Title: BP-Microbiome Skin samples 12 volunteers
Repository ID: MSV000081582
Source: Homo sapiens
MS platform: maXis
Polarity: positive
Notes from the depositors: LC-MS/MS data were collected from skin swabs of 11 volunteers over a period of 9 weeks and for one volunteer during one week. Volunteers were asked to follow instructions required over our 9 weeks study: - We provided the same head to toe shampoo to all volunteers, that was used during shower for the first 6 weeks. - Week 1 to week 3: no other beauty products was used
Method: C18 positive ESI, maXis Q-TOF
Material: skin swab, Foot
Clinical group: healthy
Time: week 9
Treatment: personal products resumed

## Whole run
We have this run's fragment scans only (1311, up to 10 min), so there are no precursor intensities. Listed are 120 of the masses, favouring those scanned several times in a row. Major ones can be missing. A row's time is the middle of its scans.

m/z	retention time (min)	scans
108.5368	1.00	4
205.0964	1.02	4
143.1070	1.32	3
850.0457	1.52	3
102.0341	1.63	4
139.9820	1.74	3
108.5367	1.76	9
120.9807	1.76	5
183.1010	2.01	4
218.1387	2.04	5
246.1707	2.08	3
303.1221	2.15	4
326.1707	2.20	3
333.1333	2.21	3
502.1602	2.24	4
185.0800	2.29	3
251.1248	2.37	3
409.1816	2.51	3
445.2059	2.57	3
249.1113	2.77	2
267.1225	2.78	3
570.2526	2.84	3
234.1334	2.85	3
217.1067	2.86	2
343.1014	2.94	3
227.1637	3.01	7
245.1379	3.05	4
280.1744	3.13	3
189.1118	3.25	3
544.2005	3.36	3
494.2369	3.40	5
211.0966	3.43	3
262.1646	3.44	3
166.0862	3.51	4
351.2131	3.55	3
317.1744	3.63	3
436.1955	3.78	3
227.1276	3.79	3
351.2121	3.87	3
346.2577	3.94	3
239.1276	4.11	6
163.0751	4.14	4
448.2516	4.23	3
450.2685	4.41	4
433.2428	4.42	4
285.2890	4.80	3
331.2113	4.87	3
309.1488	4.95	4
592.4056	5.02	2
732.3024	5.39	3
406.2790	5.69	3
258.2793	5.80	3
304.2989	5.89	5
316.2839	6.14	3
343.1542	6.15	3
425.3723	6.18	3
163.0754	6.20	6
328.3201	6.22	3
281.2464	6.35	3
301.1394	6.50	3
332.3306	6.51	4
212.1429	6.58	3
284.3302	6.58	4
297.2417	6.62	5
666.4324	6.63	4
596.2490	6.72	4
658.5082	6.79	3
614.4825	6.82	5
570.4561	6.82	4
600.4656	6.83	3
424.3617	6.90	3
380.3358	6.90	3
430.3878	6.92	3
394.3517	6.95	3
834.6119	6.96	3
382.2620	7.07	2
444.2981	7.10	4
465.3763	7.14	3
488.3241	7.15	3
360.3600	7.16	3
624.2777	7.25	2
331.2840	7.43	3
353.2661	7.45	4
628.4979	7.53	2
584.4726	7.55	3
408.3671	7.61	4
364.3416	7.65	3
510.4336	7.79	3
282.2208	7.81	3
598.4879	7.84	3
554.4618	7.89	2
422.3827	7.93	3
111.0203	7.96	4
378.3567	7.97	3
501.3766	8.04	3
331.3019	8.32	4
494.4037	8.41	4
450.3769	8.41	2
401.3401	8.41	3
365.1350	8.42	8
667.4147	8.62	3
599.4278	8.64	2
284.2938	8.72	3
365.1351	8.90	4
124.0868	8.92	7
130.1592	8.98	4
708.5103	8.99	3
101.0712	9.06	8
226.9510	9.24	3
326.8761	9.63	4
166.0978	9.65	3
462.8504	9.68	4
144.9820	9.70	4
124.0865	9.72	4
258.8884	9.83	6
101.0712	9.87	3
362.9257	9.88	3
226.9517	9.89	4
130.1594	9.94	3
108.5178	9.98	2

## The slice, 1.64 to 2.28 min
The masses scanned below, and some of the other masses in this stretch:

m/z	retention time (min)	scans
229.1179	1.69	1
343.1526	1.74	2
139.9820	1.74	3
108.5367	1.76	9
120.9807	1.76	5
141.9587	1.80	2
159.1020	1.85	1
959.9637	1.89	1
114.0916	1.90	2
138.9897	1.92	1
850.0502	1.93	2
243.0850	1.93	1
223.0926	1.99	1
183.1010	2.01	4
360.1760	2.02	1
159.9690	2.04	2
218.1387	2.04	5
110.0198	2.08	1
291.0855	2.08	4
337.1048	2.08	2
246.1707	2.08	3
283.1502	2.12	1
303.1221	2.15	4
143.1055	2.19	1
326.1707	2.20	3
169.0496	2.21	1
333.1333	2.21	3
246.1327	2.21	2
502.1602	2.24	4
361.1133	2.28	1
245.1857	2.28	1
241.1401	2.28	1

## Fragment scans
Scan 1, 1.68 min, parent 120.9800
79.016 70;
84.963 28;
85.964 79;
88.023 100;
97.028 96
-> Reads as inorganic or metal-containing ion. This scan alone may not settle the call. Confidence 0.72.

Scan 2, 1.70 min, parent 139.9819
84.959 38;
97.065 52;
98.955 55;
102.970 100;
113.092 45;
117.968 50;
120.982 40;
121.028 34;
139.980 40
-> Reads as inorganic or metal-containing ion. This scan alone may not settle the call. Confidence 0.77.

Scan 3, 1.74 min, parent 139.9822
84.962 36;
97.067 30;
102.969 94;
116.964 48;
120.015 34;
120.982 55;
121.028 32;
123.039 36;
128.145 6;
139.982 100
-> Reads as inorganic or metal-containing ion. Confidence 0.80.

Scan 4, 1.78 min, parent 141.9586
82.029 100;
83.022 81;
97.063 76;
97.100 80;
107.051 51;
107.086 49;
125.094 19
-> Not annotated.

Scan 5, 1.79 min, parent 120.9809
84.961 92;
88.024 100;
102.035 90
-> Reads as inorganic or metal-containing ion. This scan alone may not settle the call. Confidence 0.78.

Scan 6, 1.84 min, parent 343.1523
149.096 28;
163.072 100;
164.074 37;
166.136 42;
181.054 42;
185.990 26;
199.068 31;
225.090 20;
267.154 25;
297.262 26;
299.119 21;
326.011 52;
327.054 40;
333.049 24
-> Best ion formula, uncertain: C20H23O5+. This scan alone may not settle the call. Some main peaks are unassigned, so the spectrum may be mixed.

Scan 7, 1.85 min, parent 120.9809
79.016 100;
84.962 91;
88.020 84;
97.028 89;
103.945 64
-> Reads as inorganic or metal-containing ion. This scan alone may not settle the call. Confidence 0.65.

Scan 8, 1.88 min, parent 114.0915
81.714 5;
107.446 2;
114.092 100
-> Ion formula C6H12NO+; adduct and structure open. This scan alone may not settle the call.

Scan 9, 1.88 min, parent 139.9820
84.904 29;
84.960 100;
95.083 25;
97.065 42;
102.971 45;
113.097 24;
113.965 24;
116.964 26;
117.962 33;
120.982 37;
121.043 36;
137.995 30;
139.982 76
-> Reads as inorganic or metal-containing ion. This scan alone may not settle the call. Confidence 0.77.

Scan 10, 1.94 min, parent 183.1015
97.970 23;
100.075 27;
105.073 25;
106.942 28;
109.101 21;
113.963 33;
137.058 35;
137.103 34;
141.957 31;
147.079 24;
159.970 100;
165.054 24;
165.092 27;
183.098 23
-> Ion C10H15O3+, likely [M+H]+ of C10H14O3; structure open. Some main peaks are unassigned, so the spectrum may be mixed.

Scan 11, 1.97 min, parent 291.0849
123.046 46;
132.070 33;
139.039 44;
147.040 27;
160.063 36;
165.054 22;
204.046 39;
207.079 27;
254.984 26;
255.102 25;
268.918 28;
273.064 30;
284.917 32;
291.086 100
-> Ion formula C15H15O6+; adduct and structure open. This scan alone may not settle the call. Some main peaks are unassigned, so the spectrum may be mixed.

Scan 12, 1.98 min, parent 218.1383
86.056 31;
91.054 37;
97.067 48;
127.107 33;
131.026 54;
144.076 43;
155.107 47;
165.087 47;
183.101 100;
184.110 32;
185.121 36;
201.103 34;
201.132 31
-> Best ion formula, uncertain: C10H20NO4+. Some main peaks are unassigned, so the spectrum may be mixed.

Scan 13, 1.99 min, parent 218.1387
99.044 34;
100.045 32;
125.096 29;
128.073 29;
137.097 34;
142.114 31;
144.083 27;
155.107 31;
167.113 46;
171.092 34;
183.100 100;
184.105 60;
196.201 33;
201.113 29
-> Best ion formula, uncertain: C10H20NO4+.

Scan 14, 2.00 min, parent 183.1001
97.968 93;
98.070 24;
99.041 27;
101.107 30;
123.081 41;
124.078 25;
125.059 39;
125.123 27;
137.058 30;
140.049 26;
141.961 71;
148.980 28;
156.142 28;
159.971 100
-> Best ion formula, uncertain: C10H15O3+. This scan alone may not settle the call. Some main peaks are unassigned, so the spectrum may be mixed.

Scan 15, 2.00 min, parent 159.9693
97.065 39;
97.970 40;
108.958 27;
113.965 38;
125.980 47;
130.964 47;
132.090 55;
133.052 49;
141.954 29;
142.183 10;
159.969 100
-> Best ion formula, uncertain: C4H2NO4S+. This spectrum alone may not be enough to confirm it. Some main peaks are unassigned, so the spectrum may be mixed.

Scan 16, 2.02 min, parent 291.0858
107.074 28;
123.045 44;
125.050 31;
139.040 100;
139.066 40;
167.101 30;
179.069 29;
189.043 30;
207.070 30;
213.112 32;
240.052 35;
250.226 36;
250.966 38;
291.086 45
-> Tentatively epicatechin, Oc1cc(O)c2c(c1)OC(c1ccc(O)c(O)c1)C(O)C2 or a related isomer (C15H14O6, [M+H]+). Some main peaks are unassigned, so the spectrum may be mixed.

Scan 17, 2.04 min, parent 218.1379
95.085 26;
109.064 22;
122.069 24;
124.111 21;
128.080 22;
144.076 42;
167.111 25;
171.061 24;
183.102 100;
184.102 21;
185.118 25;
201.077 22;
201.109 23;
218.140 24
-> Best ion formula, uncertain: C10H20NO4+.

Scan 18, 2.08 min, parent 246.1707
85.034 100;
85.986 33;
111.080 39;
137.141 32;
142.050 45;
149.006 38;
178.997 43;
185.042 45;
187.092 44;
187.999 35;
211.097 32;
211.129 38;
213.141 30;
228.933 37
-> Best ion formula, uncertain: C12H24NO4+. This scan alone may not settle the call. Some main peaks are unassigned, so the spectrum may be mixed.

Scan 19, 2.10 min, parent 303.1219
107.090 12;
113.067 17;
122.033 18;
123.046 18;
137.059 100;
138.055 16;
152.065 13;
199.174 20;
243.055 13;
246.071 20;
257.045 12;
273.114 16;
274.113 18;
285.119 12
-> Best ion formula, uncertain: C17H19O5+. This scan alone may not settle the call. Some main peaks are unassigned, so the spectrum may be mixed.

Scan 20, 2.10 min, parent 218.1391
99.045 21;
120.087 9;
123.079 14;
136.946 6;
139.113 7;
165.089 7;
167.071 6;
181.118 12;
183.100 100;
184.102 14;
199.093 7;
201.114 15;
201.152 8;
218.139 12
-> Ion C10H20NO4+, likely [M+NH4]+ of C10H16O4; structure open. This scan alone may not settle the call. Confidence 0.92.
Annotated peaks:
  218.139 precursor
  183.100 C10H15O3+ (H2O + NH3 lost)
  123.079 C8H11O+
  99.045 C5H7O2+ (C5H13NO2 lost)
Chance of each structure for C10H16O4 [M+NH4]+:
  6,9-dioxo-decanoic acid, CC(=O)CCC(=O)CCCCC(=O)O, p=6%
  2-[1-(carboxymethyl)cyclohexyl]acetic acid, O=C(O)CC1(CC(=O)O)CCCCC1, p=4%
  CC12CCC3(C)C(C)(OOC3(C)O1)O2, p=3%
  none of these, p=87%

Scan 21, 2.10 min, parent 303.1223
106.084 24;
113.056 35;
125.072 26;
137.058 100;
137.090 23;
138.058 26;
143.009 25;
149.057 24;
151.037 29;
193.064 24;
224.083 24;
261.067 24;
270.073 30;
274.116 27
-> Best ion formula, uncertain: C17H19O5+. This scan alone may not settle the call. Some main peaks are unassigned, so the spectrum may be mixed.

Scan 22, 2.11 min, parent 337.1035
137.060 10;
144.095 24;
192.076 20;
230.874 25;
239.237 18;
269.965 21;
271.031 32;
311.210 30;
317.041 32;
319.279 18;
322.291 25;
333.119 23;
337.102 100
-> Best ion formula, uncertain: C18H18NaO5+. Another ion of the same compound would help confirm this. Some main peaks are unassigned, so the spectrum may be mixed.

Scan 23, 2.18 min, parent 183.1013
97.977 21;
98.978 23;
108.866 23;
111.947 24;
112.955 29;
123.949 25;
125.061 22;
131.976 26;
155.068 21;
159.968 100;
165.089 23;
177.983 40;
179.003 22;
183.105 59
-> Losses from the precursor: H2O to 165.089. Small ions: 125.061 C7H9O2+.

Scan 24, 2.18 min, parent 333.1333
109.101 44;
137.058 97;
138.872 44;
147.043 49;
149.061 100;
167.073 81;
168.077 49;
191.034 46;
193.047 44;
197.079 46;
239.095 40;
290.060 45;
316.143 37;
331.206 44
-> Best ion formula, uncertain: C18H21O6+. Some main peaks are unassigned, so the spectrum may be mixed.

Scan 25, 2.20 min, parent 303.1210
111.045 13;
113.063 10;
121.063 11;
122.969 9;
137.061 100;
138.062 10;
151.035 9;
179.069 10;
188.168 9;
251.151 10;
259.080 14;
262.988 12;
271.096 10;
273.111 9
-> Best ion formula, uncertain: C17H19O5+. This scan alone may not settle the call. Confidence 0.85.
Annotated peaks:
  273.111 C16H17O4+ (CH2O lost)
  271.096 C16H15O4+ (CH4O lost)
  179.069 C10H11O3+ (C7H8O2 lost)
  137.061 C8H9O2+ (C9H10O3 lost)
  111.045 C6H7O2+ (C11H12O3 lost)

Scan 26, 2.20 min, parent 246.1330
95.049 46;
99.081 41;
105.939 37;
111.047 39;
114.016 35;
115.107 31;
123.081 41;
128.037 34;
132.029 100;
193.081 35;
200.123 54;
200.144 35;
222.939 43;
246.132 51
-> Best ion formula, uncertain: C11H20NO5+. Some main peaks are unassigned, so the spectrum may be mixed.

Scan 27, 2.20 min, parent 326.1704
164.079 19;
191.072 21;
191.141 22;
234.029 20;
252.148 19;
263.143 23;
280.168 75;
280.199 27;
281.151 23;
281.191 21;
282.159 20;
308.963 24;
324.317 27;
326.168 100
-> Best ion formula, uncertain: C15H24N3O5+. This scan alone may not settle the call.

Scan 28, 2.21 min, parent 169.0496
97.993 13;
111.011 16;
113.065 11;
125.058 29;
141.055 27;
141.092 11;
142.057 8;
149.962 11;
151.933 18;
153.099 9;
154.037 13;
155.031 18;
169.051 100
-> Best ion formula, uncertain: C8H9O4+. This scan alone may not settle the call.

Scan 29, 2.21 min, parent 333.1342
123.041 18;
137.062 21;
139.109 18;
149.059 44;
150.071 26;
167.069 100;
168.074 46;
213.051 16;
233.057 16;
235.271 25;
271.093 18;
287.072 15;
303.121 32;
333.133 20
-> Best ion formula, uncertain: C18H21O6+. This scan alone may not settle the call. Some main peaks are unassigned, so the spectrum may be mixed.

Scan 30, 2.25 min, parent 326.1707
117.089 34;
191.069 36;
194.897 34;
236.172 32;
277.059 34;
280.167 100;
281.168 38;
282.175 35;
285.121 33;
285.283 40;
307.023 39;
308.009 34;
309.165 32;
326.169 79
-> Best ion formula, uncertain: C15H24N3O5+. This scan alone may not settle the call. Some main peaks are unassigned, so the spectrum may be mixed.

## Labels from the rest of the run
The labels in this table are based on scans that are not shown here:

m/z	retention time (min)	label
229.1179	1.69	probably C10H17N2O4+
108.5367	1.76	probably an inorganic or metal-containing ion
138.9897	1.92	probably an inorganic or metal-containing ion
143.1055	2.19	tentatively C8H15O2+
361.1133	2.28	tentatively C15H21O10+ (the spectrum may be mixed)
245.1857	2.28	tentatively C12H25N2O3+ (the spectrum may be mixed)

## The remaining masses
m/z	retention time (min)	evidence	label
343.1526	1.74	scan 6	tentatively C20H23O5+ (the spectrum may be mixed)
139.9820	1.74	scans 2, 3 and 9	probably an inorganic or metal-containing ion
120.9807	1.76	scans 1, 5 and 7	probably an inorganic or metal-containing ion
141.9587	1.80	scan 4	unassigned
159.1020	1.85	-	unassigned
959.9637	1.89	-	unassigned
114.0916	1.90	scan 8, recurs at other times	probably C6H12NO+ (perhaps background, or a peak's tail)
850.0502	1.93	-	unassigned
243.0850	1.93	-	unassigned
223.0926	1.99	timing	probably [M+Na]+ of the molecule that gives 218.1387 (C10H16O4)
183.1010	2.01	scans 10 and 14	probably C10H14O3 [M+H]+ (the spectrum may be mixed)
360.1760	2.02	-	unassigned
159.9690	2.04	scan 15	tentatively C4H2NO4S+ (the spectrum may be mixed)
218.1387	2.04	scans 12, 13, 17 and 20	probably C10H16O4 [M+NH4]+
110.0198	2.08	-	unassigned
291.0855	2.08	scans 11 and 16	tentatively epicatechin or an isomer, C15H14O6 [M+H]+ (the spectrum may be mixed)
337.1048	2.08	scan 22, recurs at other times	tentatively C18H18NaO5+ (the spectrum may be mixed) (perhaps background, or a peak's tail)
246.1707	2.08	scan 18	tentatively C12H24NO4+ (the spectrum may be mixed)
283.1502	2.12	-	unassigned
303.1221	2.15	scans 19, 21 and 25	tentatively C17H19O5+ (the spectrum may be mixed)
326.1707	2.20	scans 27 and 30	tentatively C15H24N3O5+
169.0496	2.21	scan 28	tentatively C8H9O4+
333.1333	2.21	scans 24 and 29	tentatively C18H21O6+ (the spectrum may be mixed)
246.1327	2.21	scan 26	tentatively C11H20NO5+ (the spectrum may be mixed)
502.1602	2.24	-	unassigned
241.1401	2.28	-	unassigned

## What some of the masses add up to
- At 2.04 min, 2 masses probably come from one molecule, C10H16O4: 218.1387 [M+NH4]+ and 223.0926 [M+Na]+.